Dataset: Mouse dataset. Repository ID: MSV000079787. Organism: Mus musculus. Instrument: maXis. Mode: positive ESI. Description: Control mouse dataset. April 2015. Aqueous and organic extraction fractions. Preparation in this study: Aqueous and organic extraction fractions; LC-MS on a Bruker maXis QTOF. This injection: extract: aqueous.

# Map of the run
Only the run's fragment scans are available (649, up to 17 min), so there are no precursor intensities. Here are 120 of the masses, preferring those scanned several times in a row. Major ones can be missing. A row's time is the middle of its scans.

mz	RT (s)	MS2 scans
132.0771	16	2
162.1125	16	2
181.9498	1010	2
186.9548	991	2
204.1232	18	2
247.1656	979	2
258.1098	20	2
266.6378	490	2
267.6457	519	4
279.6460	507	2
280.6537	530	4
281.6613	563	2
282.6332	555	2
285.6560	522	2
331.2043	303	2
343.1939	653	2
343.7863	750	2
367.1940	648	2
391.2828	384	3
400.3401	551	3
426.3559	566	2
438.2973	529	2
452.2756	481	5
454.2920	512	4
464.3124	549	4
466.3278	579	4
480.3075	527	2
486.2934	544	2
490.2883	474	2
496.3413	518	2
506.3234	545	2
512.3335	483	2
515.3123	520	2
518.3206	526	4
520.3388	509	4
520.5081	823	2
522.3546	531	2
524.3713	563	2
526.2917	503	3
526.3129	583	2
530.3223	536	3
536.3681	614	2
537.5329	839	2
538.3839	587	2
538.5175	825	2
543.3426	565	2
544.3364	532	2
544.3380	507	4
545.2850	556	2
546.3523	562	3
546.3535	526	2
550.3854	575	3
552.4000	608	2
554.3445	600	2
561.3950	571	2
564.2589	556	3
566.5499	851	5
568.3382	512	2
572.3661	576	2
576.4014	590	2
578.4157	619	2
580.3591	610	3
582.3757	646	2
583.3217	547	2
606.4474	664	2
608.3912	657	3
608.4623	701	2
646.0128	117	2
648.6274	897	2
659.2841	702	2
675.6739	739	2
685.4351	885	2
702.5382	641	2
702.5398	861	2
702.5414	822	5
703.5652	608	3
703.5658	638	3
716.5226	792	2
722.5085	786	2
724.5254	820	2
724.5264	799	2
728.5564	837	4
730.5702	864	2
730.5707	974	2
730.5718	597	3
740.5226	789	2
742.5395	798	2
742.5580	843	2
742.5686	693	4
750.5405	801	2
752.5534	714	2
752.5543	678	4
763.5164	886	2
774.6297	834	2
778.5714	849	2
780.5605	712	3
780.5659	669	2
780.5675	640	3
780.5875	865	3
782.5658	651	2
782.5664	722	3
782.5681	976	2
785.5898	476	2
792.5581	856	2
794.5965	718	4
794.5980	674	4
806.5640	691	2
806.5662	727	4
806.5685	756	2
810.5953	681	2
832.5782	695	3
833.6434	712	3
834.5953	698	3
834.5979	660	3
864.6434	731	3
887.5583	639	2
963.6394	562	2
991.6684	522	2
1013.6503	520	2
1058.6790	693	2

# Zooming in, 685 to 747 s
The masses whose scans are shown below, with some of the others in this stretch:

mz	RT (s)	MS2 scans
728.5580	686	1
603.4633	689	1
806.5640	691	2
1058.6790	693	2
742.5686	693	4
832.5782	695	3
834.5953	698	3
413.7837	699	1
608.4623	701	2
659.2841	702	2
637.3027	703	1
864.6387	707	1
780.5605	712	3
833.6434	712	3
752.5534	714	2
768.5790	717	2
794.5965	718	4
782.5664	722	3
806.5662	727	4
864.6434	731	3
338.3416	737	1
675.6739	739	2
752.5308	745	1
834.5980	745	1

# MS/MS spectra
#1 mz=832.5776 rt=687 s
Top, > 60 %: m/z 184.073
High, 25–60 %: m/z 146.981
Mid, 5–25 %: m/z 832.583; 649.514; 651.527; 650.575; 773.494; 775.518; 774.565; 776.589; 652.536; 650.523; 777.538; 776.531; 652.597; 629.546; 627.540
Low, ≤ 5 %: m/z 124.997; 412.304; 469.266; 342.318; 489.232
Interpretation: Tentatively the lipid PC 40:7 (C48H82NO8P, [M+H]+).
Annotated peaks: 412.304 = C23H42NO5+ | 629.546 = C41H73O4+ | 775.518 = C44H74NO8P+• | 776.589 = C46H83NO6P+ (loss of C2O2) | 777.538 = C45H78O8P+ (loss of C3H5N) | 832.583 = C48H83NO8P+ (precursor)

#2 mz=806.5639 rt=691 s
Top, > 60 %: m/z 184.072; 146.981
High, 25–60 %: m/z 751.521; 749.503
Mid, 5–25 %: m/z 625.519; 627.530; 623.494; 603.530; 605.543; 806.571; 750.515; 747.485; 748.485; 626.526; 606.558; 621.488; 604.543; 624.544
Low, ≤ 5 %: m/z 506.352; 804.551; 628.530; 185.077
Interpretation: Tentatively the lipid PC 38:6 (C46H80NO8P, [M+H]+).
Annotated peaks: 603.530 = C39H71O4+ | 628.530 = C40H70NO4+ | 748.485 = C42H71NO8P+ (loss of C4H10) | 749.503 = C42H72NO8P+• | 751.521 = C43H76O8P+ (loss of C3H5N) | 806.571 = C46H81NO8P+ (precursor)

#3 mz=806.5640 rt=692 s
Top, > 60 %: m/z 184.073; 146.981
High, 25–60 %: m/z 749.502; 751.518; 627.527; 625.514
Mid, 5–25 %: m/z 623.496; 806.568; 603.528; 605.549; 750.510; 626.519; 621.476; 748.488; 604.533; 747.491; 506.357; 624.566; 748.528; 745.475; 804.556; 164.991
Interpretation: Tentatively the lipid PC 38:6 (C46H80NO8P, [M+H]+).
Annotated peaks: 506.357 = C26H53NO6P+ | 605.549 = C39H73O4+ | 747.491 = C43H72O8P+ (loss of C3H9N) | 748.488 = C42H71NO8P+ (loss of C4H10) | 748.528 = C43H75NO7P+ (loss of C3H6O) | 749.502 = C42H72NO8P+• | 750.510 = C42H73NO8P+ (loss of C4H8) | 751.518 = C42H74NO8P+• | 806.568 = C46H81NO8P+ (precursor)

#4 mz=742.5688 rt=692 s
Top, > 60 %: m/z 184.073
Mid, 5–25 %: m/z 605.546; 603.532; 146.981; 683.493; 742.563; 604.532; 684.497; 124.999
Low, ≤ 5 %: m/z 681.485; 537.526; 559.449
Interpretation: Ion C42H81NO7P+, likely [M+H]+ of C42H80NO7P; structure open. Likely class: Glycerophospholipids. This scan alone may not settle the call.
Annotated peaks: 124.999 = C2H6O4P+ | 603.532 = C39H71O4+ | 604.532 = C38H70NO4+ | 605.546 = C39H73O4+ | 684.497 = C38H71NO7P+ (loss of C4H10)

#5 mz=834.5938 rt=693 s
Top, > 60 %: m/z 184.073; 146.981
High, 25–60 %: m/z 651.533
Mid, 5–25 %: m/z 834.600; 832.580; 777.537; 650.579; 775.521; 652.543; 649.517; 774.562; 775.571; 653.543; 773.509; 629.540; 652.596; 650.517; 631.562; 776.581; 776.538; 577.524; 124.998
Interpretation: Ion C48H85NO8P+, likely [M+H]+ of C48H84NO8P; structure open. This scan alone may not settle the call.
Annotated peaks: 631.562 = C41H75O4+ | 775.521 = C45H76O8P+ (loss of C3H9N) | 777.537 = C45H78O8P+ (loss of C3H7N) | 834.600 = C48H85NO8P+ (precursor)

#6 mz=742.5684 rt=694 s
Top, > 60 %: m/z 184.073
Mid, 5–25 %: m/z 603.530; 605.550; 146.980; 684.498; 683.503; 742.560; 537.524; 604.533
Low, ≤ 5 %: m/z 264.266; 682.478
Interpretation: Ion C42H81NO7P+, likely [M+H]+ of C42H80NO7P; structure open. Likely class: Glycerophospholipids.
Annotated peaks: 537.524 = C35H69O3+ | 605.550 = C39H73O4+ | 683.503 = C39H72O7P+ (loss of C3H9N) | 684.498 = C38H71NO7P+ (loss of C4H10)

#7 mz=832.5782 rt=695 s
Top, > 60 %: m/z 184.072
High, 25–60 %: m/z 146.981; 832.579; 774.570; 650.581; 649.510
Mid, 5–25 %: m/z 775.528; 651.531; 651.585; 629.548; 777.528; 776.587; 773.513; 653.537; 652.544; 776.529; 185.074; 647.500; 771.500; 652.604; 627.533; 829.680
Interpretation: Tentatively the lipid PC 40:7 (C48H82NO8P, [M+H]+).
Annotated peaks: 627.533 = C41H71O4+ | 629.548 = C41H73O4+ | 652.604 = C44H78NO2+ | 773.513 = C45H74O8P+ (loss of C3H9N) | 775.528 = C45H76O8P+ (loss of C3H7N) | 777.528 = C44H76NO8P+• | 832.579 = C48H83NO8P+ (precursor)

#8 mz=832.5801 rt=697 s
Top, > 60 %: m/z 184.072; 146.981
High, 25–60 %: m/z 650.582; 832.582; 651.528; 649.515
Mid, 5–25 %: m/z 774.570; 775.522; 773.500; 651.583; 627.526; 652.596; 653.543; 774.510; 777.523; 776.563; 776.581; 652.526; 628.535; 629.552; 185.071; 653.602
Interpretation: Likely the lipid PC 40:7 (C48H82NO8P, [M+H]+).
Annotated peaks: 629.552 = C41H73O4+ | 774.510 = C44H73NO8P+ (loss of C4H10) | 775.522 = C45H76O8P+ (loss of C3H7N) | 776.563 = C45H79NO7P+ (loss of C3H4O) | 777.523 = C44H76NO8P+• | 832.582 = C48H83NO8P+ (precursor)

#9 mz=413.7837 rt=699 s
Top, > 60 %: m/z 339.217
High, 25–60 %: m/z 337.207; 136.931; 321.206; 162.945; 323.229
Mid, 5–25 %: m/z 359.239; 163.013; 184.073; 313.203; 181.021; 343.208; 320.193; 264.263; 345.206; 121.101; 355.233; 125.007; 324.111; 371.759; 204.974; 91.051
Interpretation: By mass alone: 121.101 C9H13+. No formula scored well. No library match.

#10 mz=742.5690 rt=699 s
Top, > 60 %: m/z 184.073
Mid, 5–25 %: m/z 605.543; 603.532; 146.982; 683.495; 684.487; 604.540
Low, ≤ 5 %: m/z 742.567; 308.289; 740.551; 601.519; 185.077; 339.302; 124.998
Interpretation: Ion C42H81NO7P+, likely [M+H]+ of C42H80NO7P; structure open. Likely class: Glycerophospholipids. This scan alone may not settle the call.
Annotated peaks: 603.532 = C39H71O4+ | 604.540 = C35H75NO4P+ | 683.495 = C39H72O7P+ (loss of C3H9N) | 742.567 = C42H81NO7P+ (precursor)

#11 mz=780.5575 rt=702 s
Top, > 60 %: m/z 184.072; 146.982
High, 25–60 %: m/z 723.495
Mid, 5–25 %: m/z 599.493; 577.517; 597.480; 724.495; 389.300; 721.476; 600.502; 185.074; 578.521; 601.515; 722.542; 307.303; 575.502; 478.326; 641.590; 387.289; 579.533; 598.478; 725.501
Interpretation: Best ion formula, uncertain: C44H79NO8P+. This scan alone may not settle the call.
Annotated peaks: 387.289 = C25H39O3+ | 478.326 = C24H49NO6P+ | 575.502 = C37H67O4+ | 577.517 = C37H69O4+ | 579.533 = C37H71O4+ | 601.515 = C39H69O4+ | 641.590 = C43H77O3+ | 721.476 = C41H70O8P+ (loss of C3H9N) | 722.542 = C42H77NO6P+ (loss of C2H2O2) | 723.495 = C41H72O8P+ (loss of C3H7N) | 724.495 = C40H71NO8P+ (loss of C4H8)

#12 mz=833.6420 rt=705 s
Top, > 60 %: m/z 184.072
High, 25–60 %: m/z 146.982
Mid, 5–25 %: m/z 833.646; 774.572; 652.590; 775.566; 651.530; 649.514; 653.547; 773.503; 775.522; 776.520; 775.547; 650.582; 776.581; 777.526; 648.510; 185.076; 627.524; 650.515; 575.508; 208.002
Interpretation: Best ion formula, uncertain: C47H91N2NaO6P+. This scan alone may not settle the call.
Annotated peaks: 146.982 = C2H5NaO4P+ | 774.572 = C44H82NNaO6P+ (loss of C3H9N) | 775.566 = C43H81N2NaO6P+ (loss of C4H10) | 776.581 = C43H82N2NaO6P+• | 833.646 = C47H91N2NaO6P+ (precursor)

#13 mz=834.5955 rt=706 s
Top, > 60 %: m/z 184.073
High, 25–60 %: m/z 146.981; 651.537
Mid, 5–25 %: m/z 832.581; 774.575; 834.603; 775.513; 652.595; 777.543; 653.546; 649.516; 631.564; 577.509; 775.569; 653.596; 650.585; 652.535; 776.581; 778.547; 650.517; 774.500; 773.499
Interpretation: Tentatively the lipid PC 40:6 (C48H84NO8P, [M+H]+).
Annotated peaks: 631.564 = C41H75O4+ | 774.575 = C46H81NO6P+ (loss of C2H4O2) | 777.543 = C45H78O8P+ (loss of C3H7N) | 834.603 = C48H85NO8P+ (precursor)

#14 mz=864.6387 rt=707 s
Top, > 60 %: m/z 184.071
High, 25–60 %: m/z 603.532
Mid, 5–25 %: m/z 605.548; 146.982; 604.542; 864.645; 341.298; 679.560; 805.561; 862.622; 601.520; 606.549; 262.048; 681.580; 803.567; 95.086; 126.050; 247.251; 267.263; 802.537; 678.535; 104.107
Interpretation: By mass alone: 104.107 C5H14NO+, 95.086 C7H11+. No formula scored well. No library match.

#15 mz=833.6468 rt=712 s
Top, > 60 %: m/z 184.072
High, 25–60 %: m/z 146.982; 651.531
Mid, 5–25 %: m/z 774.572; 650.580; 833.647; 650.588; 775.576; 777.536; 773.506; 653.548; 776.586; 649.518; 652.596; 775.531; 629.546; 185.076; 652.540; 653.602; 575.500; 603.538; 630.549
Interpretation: Best ion formula, uncertain: C47H91N2NaO6P+.
Annotated peaks: 146.982 = C2H5NaO4P+ | 774.572 = C44H82NNaO6P+ (loss of C3H9N) | 775.576 = C43H81N2NaO6P+ (loss of C4H10) | 776.586 = C44H84NNaO6P+ (loss of C3H7N) | 833.647 = C47H91N2NaO6P+ (precursor)

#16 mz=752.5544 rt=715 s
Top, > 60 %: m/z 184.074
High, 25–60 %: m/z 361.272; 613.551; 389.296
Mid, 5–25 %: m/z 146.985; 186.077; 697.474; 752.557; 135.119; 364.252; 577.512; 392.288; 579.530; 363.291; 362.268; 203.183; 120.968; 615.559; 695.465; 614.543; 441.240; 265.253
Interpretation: Best ion formula, uncertain: C43H79NO7P+.
Annotated peaks: 120.968 = C2H2O4P+ | 146.985 = C4H4O4P+ | 265.253 = C18H33O+ | 361.272 = C23H37O3+ | 362.268 = C22H36NO3+ | 441.240 = C23H38O6P+ | 579.530 = C37H71O4+ | 752.557 = C43H79NO7P+ (precursor)

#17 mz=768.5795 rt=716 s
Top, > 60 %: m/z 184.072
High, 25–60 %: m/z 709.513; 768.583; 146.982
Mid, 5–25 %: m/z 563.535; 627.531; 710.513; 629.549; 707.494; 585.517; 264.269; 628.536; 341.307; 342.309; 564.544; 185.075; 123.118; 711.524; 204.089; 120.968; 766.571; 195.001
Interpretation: Best ion formula, uncertain: C42H84NNaO7P+. Likely class: Glycerophospholipids.
Annotated peaks: 120.968 = C2H2O4P+ | 146.982 = C2H5NaO4P+ | 264.269 = C18H34N+ | 709.513 = C39H75NaO7P+ (loss of C3H9N) | 710.513 = C38H74NNaO7P+ (loss of C4H10) | 711.524 = C39H77NaO7P+ (loss of C3H7N) | 768.583 = C42H84NNaO7P+ (precursor)

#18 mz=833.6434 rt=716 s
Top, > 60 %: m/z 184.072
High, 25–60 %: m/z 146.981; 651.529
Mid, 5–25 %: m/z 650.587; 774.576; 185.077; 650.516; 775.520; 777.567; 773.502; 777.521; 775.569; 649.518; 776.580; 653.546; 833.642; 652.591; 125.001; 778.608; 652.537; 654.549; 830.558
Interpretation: Best ion formula, uncertain: C47H91N2NaO6P+.
Annotated peaks: 146.981 = C2H5NaO4P+ | 774.576 = C44H82NNaO6P+ (loss of C3H9N) | 775.569 = C43H81N2NaO6P+ (loss of C4H10) | 776.580 = C43H82N2NaO6P+• | 833.642 = C47H91N2NaO6P+ (precursor)

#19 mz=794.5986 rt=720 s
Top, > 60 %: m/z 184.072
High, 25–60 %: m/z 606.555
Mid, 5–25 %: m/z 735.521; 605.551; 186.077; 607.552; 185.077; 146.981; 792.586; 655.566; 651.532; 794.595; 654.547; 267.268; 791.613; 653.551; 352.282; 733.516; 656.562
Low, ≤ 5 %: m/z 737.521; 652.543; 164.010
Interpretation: Best ion formula, uncertain: C44H86NNaO7P+. Likely class: Glycerophospholipids.
Annotated peaks: 146.981 = C2H5NaO4P+ | 267.268 = C18H35O+ | 654.547 = C42H72NO4+ | 794.595 = C44H86NNaO7P+ (precursor)

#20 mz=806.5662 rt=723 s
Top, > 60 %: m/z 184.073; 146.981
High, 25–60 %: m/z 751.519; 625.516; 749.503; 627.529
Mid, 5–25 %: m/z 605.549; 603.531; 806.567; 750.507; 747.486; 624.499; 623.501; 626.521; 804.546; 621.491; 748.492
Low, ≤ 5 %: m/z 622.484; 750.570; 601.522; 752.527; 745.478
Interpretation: Tentatively the lipid PC 38:6 (C46H80NO8P, [M+H]+).
Annotated peaks: 603.531 = C39H71O4+ | 605.549 = C39H73O4+ | 622.484 = C40H64NO4+ | 749.503 = C42H72NO8P+• | 751.519 = C42H74NO8P+• | 752.527 = C42H75NO8P+ (loss of C4H6) | 806.567 = C46H81NO8P+ (precursor)

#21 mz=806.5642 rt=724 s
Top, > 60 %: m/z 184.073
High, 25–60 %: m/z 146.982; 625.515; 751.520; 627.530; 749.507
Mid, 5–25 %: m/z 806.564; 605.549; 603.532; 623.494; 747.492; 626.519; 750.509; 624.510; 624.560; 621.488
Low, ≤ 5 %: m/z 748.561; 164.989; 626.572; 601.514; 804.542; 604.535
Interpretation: Ion C46H81NO8P+, likely [M+H]+ of C46H80NO8P; structure open. Likely class: Glycerophospholipids.
Annotated peaks: 603.532 = C39H71O4+ | 605.549 = C39H73O4+ | 626.572 = C38H76NO5+ | 627.530 = C41H71O4+ | 747.492 = C43H72O8P+ (loss of C3H9N) | 748.561 = C44H79NO6P+ (loss of C2H2O2) | 749.507 = C43H74O8P+ (loss of C3H7N) | 806.564 = C46H81NO8P+ (precursor)

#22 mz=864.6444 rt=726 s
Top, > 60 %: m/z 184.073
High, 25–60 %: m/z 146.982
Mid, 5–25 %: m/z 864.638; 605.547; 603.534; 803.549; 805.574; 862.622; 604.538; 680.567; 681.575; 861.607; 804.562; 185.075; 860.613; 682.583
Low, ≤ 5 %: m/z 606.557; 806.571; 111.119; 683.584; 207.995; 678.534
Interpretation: Ion C50H91NO8P+, likely [M+H]+ of C50H90NO8P; structure open. Likely class: Glycerophospholipids.
Annotated peaks: 603.534 = C39H71O4+ | 604.538 = C35H75NO4P+ | 605.547 = C39H73O4+ | 682.583 = C41H81NO4P+ | 805.574 = C47H82O8P+ (loss of C3H9N) | 806.571 = C46H81NO8P+ (loss of C4H10) | 864.638 = C50H91NO8P+ (precursor)

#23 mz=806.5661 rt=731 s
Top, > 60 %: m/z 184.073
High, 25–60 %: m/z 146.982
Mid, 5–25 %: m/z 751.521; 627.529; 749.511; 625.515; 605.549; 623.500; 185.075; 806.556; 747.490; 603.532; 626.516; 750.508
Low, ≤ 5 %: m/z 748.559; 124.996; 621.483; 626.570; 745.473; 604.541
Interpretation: Ion C46H81NO8P+, likely [M+H]+ of C46H80NO8P; structure open. Likely class: Glycerophospholipids.
Annotated peaks: 603.532 = C39H71O4+ | 605.549 = C39H73O4+ | 747.490 = C43H72O8P+ (loss of C3H9N) | 748.559 = C44H79NO6P+ (loss of C2H2O2) | 749.511 = C43H74O8P+ (loss of C3H7N) | 750.508 = C42H73NO8P+ (loss of C4H8) | 751.521 = C43H76O8P+ (loss of C3H5N)

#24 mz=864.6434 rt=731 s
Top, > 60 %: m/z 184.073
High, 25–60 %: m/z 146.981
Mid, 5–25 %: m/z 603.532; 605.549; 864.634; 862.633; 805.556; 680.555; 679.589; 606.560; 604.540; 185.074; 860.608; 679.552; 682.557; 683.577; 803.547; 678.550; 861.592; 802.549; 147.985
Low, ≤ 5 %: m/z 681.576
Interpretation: Ion C50H91NO8P+, likely [M+H]+ of C50H90NO8P; structure open. Likely class: Glycerophospholipids.
Annotated peaks: 603.532 = C39H71O4+ | 605.549 = C39H73O4+

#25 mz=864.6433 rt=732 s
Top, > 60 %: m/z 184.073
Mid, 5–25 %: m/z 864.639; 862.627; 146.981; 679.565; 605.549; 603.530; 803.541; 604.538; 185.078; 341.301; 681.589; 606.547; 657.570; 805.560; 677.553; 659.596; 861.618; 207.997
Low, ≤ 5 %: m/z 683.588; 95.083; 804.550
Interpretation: Ion C50H91NO8P+, likely [M+H]+ of C50H90NO8P; structure open. Likely class: Glycerophospholipids.
Annotated peaks: 603.530 = C39H71O4+ | 604.538 = C35H75NO4P+ | 605.549 = C39H73O4+ | 606.547 = C38H72NO4+ | 659.596 = C43H79O4+ | 864.639 = C50H91NO8P+ (precursor)

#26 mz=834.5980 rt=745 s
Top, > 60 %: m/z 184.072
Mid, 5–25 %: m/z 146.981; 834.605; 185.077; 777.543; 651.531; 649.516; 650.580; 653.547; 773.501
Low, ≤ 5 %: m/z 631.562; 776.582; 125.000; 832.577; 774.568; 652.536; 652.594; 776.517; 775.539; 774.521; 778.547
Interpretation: Ion C48H85NO8P+, likely [M+H]+ of C48H84NO8P; structure open. Likely class: Glycerophospholipids.
Annotated peaks: 125.000 = C2H6O4P+ | 631.562 = C41H75O4+ | 777.543 = C45H78O8P+ (loss of C3H7N) | 834.605 = C48H85NO8P+ (precursor)

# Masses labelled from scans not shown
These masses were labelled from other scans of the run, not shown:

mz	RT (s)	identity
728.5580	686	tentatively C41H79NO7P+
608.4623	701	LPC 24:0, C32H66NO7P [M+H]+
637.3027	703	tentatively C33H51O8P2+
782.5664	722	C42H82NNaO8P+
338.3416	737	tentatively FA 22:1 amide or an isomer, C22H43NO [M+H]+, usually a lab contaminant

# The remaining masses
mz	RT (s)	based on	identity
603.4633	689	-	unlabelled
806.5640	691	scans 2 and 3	tentatively PC 38:6, C46H80NO8P [M+H]+
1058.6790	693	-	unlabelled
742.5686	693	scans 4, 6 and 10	probably C42H80NO7P [M+H]+
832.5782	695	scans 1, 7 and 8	likely PC 40:7, C48H82NO8P [M+H]+
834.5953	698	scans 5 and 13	tentatively PC 40:6, C48H84NO8P [M+H]+
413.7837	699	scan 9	unlabelled
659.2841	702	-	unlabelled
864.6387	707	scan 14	unlabelled
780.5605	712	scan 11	tentatively C44H79NO8P+
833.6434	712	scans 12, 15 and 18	tentatively C47H91N2NaO6P+
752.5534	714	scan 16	tentatively C43H79NO7P+
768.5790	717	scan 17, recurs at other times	tentatively C42H84NNaO7P+ (perhaps background, or a peak's tail)
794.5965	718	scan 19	tentatively C44H86NNaO7P+
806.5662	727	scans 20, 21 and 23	tentatively PC 38:6, C46H80NO8P [M+H]+
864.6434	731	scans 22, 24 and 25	probably C50H90NO8P [M+H]+
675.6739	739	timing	probably [2M+H]+ of the molecule that gives 338.3416 (tentatively FA 22:1 amide or an isomer), usually a lab contaminant
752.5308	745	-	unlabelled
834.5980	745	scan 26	probably C48H84NO8P [M+H]+

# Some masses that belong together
- At 737 s, 2 masses probably come from one molecule, tentatively FA 22:1 amide or an isomer (C22H43NO), usually a lab contaminant: 338.3416 [M+H]+ and 675.6739 [2M+H]+.